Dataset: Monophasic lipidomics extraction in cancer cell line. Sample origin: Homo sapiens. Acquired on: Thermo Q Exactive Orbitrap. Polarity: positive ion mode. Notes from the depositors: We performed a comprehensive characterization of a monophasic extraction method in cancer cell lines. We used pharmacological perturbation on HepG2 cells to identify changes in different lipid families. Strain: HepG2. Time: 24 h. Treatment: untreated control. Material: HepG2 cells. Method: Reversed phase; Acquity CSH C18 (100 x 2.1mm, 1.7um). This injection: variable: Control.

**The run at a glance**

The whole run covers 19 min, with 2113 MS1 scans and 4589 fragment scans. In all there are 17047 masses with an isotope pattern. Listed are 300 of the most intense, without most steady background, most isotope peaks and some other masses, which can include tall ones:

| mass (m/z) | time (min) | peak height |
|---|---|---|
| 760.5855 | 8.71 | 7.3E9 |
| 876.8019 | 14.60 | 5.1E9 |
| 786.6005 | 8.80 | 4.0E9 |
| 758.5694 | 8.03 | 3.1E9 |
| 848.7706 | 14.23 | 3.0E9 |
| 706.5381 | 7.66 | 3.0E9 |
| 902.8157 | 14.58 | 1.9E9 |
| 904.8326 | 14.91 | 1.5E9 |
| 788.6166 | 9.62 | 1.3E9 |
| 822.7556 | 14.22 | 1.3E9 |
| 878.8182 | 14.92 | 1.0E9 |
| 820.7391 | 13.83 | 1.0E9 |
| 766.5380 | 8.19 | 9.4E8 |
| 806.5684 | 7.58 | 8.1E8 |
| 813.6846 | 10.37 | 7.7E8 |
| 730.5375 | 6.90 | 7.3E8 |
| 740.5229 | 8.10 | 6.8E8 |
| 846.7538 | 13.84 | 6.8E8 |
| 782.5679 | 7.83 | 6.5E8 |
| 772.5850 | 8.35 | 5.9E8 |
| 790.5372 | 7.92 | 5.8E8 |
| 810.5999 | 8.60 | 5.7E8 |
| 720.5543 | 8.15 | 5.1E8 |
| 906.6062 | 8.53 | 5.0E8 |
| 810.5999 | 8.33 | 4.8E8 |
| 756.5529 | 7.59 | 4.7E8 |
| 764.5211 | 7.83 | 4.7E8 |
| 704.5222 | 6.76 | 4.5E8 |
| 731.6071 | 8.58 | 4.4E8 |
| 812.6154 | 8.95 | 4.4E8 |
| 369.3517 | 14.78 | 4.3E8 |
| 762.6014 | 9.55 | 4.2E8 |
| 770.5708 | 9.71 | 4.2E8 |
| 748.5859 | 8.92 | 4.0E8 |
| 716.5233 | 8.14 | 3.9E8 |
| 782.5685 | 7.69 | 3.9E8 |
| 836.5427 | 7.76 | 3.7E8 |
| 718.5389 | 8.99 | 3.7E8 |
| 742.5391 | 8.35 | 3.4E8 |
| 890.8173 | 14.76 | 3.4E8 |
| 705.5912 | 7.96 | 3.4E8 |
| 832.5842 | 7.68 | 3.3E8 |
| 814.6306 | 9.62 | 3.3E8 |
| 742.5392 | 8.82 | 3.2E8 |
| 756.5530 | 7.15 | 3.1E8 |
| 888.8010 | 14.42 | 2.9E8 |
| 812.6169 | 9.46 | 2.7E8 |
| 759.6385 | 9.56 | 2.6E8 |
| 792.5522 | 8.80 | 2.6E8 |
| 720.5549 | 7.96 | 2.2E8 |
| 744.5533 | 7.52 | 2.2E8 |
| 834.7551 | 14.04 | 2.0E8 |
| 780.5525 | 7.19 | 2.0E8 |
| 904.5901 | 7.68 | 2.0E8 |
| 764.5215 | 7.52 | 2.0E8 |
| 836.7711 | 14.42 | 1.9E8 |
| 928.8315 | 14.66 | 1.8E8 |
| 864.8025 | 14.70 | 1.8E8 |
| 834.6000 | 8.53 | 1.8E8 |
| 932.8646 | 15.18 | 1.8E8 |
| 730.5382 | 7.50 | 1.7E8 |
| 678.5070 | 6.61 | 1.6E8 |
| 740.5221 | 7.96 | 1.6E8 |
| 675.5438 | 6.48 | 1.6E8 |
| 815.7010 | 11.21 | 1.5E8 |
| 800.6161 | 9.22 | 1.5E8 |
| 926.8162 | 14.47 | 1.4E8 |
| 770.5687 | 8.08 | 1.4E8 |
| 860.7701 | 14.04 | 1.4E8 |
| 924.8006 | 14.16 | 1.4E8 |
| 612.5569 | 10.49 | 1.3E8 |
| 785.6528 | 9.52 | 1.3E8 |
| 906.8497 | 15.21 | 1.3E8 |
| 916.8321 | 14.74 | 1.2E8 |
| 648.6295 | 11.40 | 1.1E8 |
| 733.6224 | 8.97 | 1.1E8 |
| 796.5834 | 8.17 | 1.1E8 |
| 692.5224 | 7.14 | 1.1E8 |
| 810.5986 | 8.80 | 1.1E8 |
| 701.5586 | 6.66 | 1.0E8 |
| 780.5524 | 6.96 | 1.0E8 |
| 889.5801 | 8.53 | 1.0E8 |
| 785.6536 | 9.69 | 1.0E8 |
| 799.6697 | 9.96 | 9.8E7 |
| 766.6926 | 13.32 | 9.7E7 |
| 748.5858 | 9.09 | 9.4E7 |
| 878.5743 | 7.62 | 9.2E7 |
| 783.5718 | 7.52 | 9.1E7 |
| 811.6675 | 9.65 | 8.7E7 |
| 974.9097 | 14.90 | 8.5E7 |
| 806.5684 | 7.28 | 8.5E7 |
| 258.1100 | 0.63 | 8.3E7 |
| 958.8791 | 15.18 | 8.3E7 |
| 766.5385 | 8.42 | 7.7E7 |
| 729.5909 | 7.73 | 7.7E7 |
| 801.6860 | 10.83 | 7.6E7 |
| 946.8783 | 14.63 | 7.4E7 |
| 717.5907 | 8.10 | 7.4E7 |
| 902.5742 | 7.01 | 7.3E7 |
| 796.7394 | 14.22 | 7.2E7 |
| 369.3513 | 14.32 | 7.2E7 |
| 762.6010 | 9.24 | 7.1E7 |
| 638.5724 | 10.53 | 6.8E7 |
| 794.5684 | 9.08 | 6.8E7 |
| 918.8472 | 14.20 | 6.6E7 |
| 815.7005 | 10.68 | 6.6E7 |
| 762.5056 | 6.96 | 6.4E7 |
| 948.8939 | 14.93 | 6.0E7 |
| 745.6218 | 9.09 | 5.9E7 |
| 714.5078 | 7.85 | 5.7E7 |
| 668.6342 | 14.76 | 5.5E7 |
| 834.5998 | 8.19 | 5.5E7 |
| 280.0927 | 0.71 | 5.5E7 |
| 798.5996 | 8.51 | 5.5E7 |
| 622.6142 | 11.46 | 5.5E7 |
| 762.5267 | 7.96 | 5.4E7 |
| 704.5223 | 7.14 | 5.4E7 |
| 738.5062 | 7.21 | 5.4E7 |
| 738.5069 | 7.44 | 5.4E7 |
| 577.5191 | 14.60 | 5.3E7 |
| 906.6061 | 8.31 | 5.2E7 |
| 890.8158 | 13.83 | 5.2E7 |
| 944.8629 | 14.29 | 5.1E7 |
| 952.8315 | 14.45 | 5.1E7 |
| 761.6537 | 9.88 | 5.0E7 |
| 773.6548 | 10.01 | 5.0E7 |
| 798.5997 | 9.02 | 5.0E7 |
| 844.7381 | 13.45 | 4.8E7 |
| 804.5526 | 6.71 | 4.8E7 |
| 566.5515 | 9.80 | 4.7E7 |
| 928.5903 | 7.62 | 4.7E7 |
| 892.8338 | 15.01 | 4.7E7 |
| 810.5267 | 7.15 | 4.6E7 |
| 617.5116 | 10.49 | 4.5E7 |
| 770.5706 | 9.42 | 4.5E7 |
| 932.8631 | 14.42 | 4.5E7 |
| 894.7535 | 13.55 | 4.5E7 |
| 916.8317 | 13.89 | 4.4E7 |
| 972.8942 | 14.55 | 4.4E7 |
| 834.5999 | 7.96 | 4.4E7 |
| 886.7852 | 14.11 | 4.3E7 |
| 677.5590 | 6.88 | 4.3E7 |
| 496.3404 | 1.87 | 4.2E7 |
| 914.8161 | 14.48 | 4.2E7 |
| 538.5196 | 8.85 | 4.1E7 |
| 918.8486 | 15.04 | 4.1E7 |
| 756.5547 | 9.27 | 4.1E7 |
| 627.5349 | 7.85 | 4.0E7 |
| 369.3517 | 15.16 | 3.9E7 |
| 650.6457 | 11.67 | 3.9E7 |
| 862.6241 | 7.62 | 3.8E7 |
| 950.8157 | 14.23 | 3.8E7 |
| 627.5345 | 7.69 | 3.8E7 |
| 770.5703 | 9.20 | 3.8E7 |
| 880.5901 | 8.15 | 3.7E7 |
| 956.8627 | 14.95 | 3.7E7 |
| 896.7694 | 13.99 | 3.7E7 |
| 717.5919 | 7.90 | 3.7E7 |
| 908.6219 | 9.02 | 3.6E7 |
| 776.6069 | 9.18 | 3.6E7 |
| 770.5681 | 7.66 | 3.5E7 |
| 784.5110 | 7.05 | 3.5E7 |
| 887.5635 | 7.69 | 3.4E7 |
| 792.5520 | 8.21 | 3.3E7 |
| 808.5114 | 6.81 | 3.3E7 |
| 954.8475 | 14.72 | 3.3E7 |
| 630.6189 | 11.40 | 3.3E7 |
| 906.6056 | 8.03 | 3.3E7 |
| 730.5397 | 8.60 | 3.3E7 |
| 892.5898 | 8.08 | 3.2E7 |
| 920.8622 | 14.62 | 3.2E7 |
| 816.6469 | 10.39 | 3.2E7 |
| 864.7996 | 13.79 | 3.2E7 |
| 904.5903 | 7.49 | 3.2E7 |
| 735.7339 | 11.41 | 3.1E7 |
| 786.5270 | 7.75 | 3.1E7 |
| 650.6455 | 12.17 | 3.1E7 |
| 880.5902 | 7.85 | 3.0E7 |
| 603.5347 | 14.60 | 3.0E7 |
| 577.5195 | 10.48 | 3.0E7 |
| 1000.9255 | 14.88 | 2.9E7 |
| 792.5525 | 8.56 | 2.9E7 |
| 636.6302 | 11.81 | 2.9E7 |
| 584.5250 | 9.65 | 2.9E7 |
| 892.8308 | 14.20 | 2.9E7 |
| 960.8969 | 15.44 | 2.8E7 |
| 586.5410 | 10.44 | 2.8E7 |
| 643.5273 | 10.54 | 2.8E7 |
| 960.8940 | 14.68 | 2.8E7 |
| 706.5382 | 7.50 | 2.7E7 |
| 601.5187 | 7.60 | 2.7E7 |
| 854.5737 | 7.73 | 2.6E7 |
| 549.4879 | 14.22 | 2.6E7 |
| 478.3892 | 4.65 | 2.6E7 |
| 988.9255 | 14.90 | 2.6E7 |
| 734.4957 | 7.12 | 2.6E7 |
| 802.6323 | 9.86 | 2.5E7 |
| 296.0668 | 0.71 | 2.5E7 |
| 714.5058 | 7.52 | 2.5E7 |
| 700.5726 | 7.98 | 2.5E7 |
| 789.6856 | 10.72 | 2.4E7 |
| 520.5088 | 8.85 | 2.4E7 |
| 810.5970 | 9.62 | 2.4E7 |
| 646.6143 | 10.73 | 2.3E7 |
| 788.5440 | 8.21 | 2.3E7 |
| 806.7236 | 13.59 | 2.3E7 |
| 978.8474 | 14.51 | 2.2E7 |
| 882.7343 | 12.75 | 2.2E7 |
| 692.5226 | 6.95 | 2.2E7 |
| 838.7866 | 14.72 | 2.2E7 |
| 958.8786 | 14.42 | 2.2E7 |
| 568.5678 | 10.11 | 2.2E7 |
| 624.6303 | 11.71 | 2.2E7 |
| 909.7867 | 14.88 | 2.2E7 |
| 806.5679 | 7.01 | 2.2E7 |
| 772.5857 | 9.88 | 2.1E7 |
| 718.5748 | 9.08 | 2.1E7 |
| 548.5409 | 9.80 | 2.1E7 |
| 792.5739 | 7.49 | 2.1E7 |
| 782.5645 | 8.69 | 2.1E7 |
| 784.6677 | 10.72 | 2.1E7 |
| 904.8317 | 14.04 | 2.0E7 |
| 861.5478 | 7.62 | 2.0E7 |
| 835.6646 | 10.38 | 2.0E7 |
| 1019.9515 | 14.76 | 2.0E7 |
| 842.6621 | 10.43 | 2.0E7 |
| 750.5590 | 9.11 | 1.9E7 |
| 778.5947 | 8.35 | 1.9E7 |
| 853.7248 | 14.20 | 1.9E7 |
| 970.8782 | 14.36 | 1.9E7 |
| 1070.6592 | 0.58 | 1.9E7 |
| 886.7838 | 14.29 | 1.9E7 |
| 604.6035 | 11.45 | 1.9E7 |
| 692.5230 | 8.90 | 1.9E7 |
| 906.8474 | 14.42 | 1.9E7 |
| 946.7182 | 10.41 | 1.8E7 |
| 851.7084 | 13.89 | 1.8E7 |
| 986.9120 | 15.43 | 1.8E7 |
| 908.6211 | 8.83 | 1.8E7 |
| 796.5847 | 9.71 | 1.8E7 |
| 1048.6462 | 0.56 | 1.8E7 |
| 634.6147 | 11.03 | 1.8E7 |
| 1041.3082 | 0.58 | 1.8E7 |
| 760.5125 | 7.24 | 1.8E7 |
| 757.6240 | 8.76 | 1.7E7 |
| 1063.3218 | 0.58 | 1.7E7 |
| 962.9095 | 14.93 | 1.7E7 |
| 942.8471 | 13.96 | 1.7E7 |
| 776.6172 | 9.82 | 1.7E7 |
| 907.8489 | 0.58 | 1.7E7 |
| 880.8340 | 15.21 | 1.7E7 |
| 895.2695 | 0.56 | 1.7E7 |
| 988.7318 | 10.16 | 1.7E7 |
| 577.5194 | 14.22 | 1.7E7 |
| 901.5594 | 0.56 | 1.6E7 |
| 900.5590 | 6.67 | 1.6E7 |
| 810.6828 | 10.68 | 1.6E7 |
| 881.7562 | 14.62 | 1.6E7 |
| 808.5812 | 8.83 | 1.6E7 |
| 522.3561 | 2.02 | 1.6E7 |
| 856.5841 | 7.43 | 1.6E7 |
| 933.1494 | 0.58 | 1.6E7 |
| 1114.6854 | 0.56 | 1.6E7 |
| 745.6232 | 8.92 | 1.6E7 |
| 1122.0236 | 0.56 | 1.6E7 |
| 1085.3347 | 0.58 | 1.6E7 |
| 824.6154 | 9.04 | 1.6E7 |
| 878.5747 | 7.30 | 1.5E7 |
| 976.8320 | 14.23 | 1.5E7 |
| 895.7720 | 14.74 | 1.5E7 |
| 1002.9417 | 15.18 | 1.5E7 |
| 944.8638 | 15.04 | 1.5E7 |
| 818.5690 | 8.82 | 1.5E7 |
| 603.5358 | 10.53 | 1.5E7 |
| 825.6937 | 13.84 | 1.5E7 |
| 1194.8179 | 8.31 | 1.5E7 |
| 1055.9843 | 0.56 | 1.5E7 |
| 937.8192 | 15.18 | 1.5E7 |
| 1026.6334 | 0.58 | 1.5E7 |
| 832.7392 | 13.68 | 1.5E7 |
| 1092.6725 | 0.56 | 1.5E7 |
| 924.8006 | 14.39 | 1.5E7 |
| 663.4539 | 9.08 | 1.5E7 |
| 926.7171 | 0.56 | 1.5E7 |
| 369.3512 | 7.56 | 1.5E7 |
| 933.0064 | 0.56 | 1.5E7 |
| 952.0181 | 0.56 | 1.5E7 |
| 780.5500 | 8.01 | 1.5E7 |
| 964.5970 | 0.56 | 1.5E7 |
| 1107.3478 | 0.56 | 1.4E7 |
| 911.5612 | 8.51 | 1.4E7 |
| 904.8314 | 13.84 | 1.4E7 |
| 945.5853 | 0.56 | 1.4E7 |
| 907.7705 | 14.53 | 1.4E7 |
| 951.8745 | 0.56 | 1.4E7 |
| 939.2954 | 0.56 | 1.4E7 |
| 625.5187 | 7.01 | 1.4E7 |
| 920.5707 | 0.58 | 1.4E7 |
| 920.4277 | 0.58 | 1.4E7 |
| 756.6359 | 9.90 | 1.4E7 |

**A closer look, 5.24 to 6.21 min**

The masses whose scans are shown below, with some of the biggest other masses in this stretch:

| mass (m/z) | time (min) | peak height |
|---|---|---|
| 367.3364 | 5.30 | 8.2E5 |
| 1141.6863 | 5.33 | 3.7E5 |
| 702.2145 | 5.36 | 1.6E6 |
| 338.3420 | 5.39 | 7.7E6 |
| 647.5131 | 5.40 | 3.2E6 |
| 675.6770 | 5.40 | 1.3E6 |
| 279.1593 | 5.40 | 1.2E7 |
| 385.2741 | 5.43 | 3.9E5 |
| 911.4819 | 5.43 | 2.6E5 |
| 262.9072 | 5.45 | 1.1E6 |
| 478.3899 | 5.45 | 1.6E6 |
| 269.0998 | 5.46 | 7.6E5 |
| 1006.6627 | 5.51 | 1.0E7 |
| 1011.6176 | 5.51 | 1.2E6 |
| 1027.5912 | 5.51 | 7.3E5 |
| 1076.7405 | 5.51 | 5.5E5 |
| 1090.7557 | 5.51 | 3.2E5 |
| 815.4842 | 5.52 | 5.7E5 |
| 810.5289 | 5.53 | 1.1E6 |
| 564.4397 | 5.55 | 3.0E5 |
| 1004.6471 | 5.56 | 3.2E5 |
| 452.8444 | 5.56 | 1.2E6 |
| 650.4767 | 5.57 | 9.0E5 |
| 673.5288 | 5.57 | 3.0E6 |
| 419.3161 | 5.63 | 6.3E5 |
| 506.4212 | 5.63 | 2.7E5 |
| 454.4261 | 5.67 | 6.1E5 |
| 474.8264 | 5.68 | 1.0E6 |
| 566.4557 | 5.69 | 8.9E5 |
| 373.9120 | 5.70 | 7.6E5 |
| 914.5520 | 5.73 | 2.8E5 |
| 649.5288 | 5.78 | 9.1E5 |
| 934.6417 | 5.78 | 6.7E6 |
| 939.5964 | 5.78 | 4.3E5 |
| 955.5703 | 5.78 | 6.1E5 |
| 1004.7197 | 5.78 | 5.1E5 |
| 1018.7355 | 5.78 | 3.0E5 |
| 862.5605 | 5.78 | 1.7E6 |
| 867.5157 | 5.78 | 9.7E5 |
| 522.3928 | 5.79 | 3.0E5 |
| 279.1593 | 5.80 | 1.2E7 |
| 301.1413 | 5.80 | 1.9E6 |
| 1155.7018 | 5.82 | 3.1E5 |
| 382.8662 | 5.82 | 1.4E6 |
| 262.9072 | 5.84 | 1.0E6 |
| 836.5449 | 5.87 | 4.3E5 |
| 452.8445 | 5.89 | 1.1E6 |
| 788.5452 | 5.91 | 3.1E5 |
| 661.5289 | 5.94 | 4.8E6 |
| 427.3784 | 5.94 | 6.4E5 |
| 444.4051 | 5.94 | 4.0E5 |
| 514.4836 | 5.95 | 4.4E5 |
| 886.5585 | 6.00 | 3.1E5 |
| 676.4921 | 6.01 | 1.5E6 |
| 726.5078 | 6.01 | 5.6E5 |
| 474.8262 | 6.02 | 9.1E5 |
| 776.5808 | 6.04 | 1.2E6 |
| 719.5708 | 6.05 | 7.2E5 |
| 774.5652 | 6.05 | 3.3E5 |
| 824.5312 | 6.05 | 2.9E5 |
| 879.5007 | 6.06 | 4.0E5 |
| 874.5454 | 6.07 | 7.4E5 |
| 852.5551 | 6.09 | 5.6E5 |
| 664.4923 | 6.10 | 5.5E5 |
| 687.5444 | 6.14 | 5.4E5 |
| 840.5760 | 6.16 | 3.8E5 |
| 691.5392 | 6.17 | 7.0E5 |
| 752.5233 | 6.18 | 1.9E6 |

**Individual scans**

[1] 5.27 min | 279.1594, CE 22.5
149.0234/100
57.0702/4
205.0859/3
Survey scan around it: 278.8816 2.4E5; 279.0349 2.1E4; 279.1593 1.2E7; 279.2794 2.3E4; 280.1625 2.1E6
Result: Tentatively Dibutyl phthalate, CCCCOC(=O)c1ccccc1C(=O)OCCCC or a related isomer (C16H22O4, [M+H]+). Likely class: Benzene and substituted derivatives.
Ranked candidates for C16H22O4 [M+H]+:
Dibutyl phthalate, CCCCOC(=O)c1ccccc1C(=O)OCCCC: 0.38
Butyl isobutyl phthalate, CCCCOC(=O)c1ccccc1C(=O)OCC(C)C: 0.10
Octyl hydrogen phthalate, CCCCCCCCOC(=O)c1ccccc1C(=O)O: 0.05
Diisobutyl phthalate, CC(C)COC(=O)c1ccccc1C(=O)OCC(C)C: 0.03
none of these: 0.44

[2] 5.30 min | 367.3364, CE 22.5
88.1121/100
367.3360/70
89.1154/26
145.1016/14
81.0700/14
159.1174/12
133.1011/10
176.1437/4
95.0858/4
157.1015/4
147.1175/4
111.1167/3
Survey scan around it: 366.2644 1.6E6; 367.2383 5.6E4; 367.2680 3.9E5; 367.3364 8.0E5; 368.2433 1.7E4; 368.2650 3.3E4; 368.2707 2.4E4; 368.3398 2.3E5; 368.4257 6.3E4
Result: Best ion formula, uncertain: C27H43+. Possibly formed in the source. Some main peaks are unassigned, so the spectrum may be mixed.

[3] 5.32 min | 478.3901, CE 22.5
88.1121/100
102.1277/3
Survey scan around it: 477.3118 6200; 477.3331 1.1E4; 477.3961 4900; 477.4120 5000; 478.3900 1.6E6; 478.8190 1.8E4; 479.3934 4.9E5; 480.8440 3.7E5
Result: Composition C29H52NO4+; not identified further.

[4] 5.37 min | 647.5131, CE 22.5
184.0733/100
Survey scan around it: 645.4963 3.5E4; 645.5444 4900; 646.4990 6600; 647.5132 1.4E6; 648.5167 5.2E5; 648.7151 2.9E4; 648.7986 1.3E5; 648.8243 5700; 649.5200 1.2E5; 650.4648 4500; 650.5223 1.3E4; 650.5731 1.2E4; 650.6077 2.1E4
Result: Likely formula C35H71N2O6P ([M+H]+, ion C35H72N2O6P+). Likely class: Sphingolipids.

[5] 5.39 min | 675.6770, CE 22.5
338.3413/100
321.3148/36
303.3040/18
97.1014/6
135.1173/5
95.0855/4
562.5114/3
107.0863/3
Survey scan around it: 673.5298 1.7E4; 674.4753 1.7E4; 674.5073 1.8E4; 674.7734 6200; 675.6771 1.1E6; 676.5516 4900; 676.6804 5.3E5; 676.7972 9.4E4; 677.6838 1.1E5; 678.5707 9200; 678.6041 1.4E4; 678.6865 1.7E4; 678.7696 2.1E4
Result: Composition C44H87N2O2+; not identified further.

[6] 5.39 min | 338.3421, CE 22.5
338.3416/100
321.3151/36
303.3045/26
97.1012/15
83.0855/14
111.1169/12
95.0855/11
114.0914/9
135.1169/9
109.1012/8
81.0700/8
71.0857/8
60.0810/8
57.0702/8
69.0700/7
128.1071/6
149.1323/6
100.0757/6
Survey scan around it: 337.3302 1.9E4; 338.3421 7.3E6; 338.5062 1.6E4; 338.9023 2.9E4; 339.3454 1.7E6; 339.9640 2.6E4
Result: FA 22:1 amide, C22H43NO, [M+H]+ (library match). Double-bond position and branching are not determined. Class: fatty acid amide.

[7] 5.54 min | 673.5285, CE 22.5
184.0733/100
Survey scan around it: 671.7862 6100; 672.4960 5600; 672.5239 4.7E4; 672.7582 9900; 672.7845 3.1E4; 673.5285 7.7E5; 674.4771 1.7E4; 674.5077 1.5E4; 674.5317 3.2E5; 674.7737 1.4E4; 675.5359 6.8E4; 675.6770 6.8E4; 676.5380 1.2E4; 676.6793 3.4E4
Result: Likely formula C37H73N2O6P ([M+H]+, ion C37H74N2O6P+). Likely class: Sphingolipids.

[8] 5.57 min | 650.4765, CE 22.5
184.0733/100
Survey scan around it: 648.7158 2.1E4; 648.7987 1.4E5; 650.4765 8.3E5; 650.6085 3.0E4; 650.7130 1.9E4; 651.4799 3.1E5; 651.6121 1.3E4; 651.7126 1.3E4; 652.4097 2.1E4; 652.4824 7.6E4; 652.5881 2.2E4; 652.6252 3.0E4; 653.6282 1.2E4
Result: PC 26:0, C34H68NO8P, [M+H]+; phosphatidylcholine by its class-specific fragments.

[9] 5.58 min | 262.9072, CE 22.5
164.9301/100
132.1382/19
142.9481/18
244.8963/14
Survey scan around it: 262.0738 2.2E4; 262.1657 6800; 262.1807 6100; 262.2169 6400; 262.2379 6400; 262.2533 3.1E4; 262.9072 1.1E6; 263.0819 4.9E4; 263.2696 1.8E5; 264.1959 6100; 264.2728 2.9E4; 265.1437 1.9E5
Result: Likely inorganic or metal-containing ion.

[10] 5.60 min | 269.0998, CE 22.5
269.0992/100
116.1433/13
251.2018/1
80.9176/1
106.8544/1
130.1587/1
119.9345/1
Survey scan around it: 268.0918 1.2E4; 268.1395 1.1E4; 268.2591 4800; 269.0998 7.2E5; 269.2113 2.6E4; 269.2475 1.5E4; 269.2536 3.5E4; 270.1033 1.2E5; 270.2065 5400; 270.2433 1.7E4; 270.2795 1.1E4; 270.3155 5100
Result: No confident formula. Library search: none.

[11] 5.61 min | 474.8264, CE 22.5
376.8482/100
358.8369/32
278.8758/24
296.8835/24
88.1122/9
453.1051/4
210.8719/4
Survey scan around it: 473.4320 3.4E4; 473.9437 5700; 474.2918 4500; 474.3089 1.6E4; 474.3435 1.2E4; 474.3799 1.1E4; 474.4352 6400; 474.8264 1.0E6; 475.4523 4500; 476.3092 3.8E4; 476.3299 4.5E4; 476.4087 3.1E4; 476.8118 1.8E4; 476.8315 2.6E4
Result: Likely inorganic or metal-containing ion.

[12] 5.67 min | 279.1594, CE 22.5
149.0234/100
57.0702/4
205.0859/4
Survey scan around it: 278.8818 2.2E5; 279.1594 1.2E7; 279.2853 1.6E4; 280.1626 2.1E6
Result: Likely formula C16H22O4 ([M+H]+, ion C16H23O4+). Likely class: Benzene and substituted derivatives.
Ranked candidates for C16H22O4 [M+H]+:
Dibutyl phthalate, CCCCOC(=O)c1ccccc1C(=O)OCCCC: 0.44
Diisobutyl phthalate, CC(C)COC(=O)c1ccccc1C(=O)OCC(C)C: 0.08
Butyl isobutyl phthalate, CCCCOC(=O)c1ccccc1C(=O)OCC(C)C: 0.06
Octyl hydrogen phthalate, CCCCCCCCOC(=O)c1ccccc1C(=O)O: 0.05
none of these: 0.37

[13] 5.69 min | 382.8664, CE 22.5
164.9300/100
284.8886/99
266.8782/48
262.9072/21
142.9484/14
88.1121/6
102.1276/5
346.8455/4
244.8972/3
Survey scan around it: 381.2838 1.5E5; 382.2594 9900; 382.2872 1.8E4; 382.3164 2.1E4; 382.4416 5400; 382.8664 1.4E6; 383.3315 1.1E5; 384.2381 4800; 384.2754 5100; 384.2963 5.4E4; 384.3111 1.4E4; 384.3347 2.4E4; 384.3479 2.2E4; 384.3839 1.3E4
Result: Likely inorganic or metal-containing ion.

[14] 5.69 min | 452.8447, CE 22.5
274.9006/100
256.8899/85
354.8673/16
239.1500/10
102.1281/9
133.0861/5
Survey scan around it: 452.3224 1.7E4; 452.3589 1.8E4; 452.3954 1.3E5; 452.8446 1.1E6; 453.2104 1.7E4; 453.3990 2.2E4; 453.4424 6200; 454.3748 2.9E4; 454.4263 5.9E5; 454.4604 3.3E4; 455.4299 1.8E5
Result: Likely inorganic or metal-containing ion.

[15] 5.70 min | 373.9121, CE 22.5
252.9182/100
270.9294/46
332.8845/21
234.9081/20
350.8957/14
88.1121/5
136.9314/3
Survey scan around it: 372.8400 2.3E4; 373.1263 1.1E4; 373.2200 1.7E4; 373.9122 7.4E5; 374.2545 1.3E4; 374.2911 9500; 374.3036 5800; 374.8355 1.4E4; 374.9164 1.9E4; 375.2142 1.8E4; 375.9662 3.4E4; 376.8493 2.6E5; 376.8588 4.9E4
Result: Likely inorganic or metal-containing ion.

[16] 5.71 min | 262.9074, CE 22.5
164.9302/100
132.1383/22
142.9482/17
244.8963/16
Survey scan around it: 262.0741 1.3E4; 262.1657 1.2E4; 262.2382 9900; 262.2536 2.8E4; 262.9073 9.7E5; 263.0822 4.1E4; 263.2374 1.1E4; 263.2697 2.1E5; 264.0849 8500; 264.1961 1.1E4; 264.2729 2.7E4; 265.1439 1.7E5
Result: Likely inorganic or metal-containing ion.

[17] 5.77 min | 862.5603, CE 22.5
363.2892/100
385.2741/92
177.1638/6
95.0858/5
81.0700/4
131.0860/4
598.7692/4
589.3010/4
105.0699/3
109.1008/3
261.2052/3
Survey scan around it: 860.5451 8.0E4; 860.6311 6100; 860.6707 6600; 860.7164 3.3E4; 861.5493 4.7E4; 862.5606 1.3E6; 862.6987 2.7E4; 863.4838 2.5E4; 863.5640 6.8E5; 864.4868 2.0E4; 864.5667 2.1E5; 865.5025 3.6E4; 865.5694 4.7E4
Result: Composition C48H81NO10P+; not identified further. Likely class: Glycerophospholipids.

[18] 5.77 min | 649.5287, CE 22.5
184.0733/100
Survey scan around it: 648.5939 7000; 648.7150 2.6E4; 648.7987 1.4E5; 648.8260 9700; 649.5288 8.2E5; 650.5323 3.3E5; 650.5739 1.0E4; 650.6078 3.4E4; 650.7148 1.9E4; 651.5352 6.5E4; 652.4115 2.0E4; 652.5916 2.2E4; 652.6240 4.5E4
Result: sphingomyelin; SM 30:0;O2; C35H73N2O6P; [M+H]+.

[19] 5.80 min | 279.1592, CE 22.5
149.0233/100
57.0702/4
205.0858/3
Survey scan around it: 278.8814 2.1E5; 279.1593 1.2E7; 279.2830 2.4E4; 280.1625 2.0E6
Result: Likely formula C16H22O4 ([M+H]+, ion C16H23O4+). Likely class: Benzene and substituted derivatives.
Ranked candidates for C16H22O4 [M+H]+:
Dibutyl phthalate, CCCCOC(=O)c1ccccc1C(=O)OCCCC: 0.44
Diisobutyl phthalate, CC(C)COC(=O)c1ccccc1C(=O)OCC(C)C: 0.07
Butyl isobutyl phthalate, CCCCOC(=O)c1ccccc1C(=O)OCC(C)C: 0.06
Octyl hydrogen phthalate, CCCCCCCCOC(=O)c1ccccc1C(=O)O: 0.05
none of these: 0.38

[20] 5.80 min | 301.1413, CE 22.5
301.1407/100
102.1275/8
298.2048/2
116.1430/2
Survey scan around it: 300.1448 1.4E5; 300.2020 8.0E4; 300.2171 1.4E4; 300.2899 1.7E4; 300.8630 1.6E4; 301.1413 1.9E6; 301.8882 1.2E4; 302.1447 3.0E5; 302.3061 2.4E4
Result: Composition C16H22NaO4+; not identified further. Another ion of the same compound would help confirm this.

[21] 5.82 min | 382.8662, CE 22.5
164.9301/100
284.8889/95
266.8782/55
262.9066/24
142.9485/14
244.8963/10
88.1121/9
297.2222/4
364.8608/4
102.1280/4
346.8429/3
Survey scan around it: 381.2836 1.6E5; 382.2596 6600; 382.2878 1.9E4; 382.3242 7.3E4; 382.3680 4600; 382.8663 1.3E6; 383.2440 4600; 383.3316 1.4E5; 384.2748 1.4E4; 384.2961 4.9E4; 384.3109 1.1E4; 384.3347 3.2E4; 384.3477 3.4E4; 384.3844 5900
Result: Likely inorganic or metal-containing ion.

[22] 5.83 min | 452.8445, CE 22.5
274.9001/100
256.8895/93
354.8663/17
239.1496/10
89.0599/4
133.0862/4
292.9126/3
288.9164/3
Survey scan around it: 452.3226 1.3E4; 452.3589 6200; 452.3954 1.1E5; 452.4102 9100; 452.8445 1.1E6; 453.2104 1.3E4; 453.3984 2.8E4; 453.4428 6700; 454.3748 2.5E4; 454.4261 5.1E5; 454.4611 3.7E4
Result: Likely inorganic or metal-containing ion.

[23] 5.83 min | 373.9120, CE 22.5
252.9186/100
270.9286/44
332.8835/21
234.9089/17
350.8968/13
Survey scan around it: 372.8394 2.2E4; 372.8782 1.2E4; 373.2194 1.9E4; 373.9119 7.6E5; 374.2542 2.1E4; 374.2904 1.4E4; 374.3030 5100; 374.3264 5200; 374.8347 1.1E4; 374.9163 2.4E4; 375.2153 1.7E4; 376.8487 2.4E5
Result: Likely inorganic or metal-containing ion.

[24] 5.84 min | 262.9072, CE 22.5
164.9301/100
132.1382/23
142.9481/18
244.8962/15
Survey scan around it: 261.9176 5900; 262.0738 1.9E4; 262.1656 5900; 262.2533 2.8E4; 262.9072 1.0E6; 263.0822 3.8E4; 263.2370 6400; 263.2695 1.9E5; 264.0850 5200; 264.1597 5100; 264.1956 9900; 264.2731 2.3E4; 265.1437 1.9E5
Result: Likely inorganic or metal-containing ion.

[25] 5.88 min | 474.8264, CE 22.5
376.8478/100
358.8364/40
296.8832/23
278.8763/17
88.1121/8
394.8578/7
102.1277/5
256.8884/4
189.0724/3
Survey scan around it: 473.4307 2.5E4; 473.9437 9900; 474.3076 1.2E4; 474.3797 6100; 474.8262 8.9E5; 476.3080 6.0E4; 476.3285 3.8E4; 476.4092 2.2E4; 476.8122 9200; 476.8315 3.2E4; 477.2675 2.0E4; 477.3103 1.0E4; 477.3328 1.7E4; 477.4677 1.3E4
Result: Likely inorganic or metal-containing ion.

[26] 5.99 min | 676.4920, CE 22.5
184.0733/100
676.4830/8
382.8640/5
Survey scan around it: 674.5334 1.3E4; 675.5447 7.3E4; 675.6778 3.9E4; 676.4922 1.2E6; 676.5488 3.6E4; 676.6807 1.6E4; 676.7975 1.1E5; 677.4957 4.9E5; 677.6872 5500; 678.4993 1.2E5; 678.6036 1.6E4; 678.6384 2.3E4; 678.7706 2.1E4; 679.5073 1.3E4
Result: [M+H]+ of PC 28:1, C36H70NO8P (rule-based lipid annotation).

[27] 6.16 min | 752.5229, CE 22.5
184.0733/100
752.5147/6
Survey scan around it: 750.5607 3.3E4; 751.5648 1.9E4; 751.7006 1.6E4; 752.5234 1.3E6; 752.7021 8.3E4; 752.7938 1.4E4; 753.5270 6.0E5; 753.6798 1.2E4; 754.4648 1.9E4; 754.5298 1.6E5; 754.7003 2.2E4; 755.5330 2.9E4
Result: Level 3: PC 34:5 | C42H74NO8P | [M+H]+.

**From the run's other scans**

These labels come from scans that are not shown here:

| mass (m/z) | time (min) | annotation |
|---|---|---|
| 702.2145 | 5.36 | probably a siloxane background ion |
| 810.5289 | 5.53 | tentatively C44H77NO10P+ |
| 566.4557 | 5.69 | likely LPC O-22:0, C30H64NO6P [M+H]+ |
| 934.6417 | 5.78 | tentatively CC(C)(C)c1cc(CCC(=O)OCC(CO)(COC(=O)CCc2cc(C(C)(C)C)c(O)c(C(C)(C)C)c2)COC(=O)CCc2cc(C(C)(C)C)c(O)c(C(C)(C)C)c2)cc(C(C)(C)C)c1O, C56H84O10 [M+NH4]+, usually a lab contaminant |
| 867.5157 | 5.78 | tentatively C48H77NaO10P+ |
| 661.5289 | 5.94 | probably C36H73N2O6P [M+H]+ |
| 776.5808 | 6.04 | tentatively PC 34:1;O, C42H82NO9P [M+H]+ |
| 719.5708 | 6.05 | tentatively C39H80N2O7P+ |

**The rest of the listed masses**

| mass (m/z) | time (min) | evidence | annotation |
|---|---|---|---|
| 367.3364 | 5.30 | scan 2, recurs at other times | tentatively C27H43+ (the spectrum may be mixed) (perhaps background, or a peak's tail) |
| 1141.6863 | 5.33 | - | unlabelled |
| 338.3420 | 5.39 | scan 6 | putatively FA 22:1 amide, C22H43NO [M+H]+, usually a lab contaminant |
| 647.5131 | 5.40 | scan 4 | probably C35H71N2O6P [M+H]+ |
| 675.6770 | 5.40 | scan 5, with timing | probably [2M+H]+ of the molecule that gives 338.3420 (putatively FA 22:1 amide), usually a lab contaminant |
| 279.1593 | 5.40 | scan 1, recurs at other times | tentatively Dibutyl phthalate or an isomer, C16H22O4 [M+H]+, usually a lab contaminant (perhaps background, or a peak's tail) |
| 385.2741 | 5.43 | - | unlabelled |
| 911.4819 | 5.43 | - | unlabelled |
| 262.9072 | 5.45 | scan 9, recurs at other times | probably an inorganic or metal-containing ion (perhaps background, or a peak's tail) |
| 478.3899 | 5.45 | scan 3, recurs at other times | C29H52NO4+ (perhaps background, or a peak's tail) |
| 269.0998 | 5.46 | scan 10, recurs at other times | unlabelled (perhaps background, or a peak's tail) |
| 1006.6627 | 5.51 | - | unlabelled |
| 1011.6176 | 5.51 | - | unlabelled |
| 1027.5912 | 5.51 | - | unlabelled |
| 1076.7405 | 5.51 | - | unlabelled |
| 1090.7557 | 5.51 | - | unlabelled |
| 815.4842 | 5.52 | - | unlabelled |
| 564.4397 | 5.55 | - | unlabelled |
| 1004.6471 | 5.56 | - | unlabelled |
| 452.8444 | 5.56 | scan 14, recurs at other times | probably an inorganic or metal-containing ion (perhaps background, or a peak's tail) |
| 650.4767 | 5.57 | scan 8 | PC 26:0, C34H68NO8P [M+H]+ |
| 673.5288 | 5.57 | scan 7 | probably C37H73N2O6P [M+H]+ |
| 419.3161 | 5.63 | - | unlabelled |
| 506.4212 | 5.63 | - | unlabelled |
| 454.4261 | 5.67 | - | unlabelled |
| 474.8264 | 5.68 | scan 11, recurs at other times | probably an inorganic or metal-containing ion (perhaps background, or a peak's tail) |
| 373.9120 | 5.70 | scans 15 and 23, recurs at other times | probably an inorganic or metal-containing ion (perhaps background, or a peak's tail) |
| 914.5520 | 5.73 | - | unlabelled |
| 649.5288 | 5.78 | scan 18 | SM 30:0;O2, C35H73N2O6P [M+H]+ |
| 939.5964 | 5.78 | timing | probably [M+Na]+ of the molecule that gives 934.6417 (C56H84O10), usually a lab contaminant |
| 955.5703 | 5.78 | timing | probably [M+K]+ of the molecule that gives 934.6417 (C56H84O10), usually a lab contaminant |
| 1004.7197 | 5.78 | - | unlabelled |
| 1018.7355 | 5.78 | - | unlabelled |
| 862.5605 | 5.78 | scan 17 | C48H81NO10P+ |
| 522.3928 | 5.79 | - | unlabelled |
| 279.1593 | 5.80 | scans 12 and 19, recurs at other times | probably C16H22O4 [M+H]+ (perhaps background, or a peak's tail) |
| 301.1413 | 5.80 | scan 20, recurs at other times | probably C16H22NaO4+ (perhaps background, or a peak's tail) |
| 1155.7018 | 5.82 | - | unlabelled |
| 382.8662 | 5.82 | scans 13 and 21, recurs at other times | probably an inorganic or metal-containing ion (perhaps background, or a peak's tail) |
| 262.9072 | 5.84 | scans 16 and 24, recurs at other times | probably an inorganic or metal-containing ion (perhaps background, or a peak's tail) |
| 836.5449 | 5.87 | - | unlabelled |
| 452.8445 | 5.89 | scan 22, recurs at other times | probably an inorganic or metal-containing ion (perhaps background, or a peak's tail) |
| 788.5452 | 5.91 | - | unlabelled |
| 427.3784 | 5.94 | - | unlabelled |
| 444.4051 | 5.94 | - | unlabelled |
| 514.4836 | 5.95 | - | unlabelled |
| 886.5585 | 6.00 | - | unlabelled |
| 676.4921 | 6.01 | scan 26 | PC 28:1, C36H70NO8P [M+H]+ |
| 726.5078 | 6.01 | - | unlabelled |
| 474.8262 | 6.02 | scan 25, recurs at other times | probably an inorganic or metal-containing ion (perhaps background, or a peak's tail) |
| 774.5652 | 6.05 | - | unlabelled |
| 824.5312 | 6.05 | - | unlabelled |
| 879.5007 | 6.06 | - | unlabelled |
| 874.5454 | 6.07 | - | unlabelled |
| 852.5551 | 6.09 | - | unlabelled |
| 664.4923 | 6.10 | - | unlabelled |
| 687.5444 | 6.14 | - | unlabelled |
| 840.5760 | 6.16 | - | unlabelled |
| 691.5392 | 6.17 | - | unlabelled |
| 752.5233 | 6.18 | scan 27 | PC 34:5, C42H74NO8P [M+H]+ |

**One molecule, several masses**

- At 5.39 min, 2 masses probably come from one molecule, putatively FA 22:1 amide (C22H43NO), usually a lab contaminant: 338.3420 [M+H]+ and 675.6770 [2M+H]+.
- At 5.78 min, 3 masses probably come from one molecule, tentatively CC(C)(C)c1cc(CCC(=O)OCC(CO)(COC(=O)CCc2cc(C(C)(C)C)c(O)c(C(C)(C)C)c2)COC(=O)CCc2cc(C(C)(C)C)c(O)c(C(C)(C)C)c2)cc(C(C)(C)C)c1O (C56H84O10), usually a lab contaminant: 934.6417 [M+NH4]+, 939.5964 [M+Na]+ and 955.5703 [M+K]+.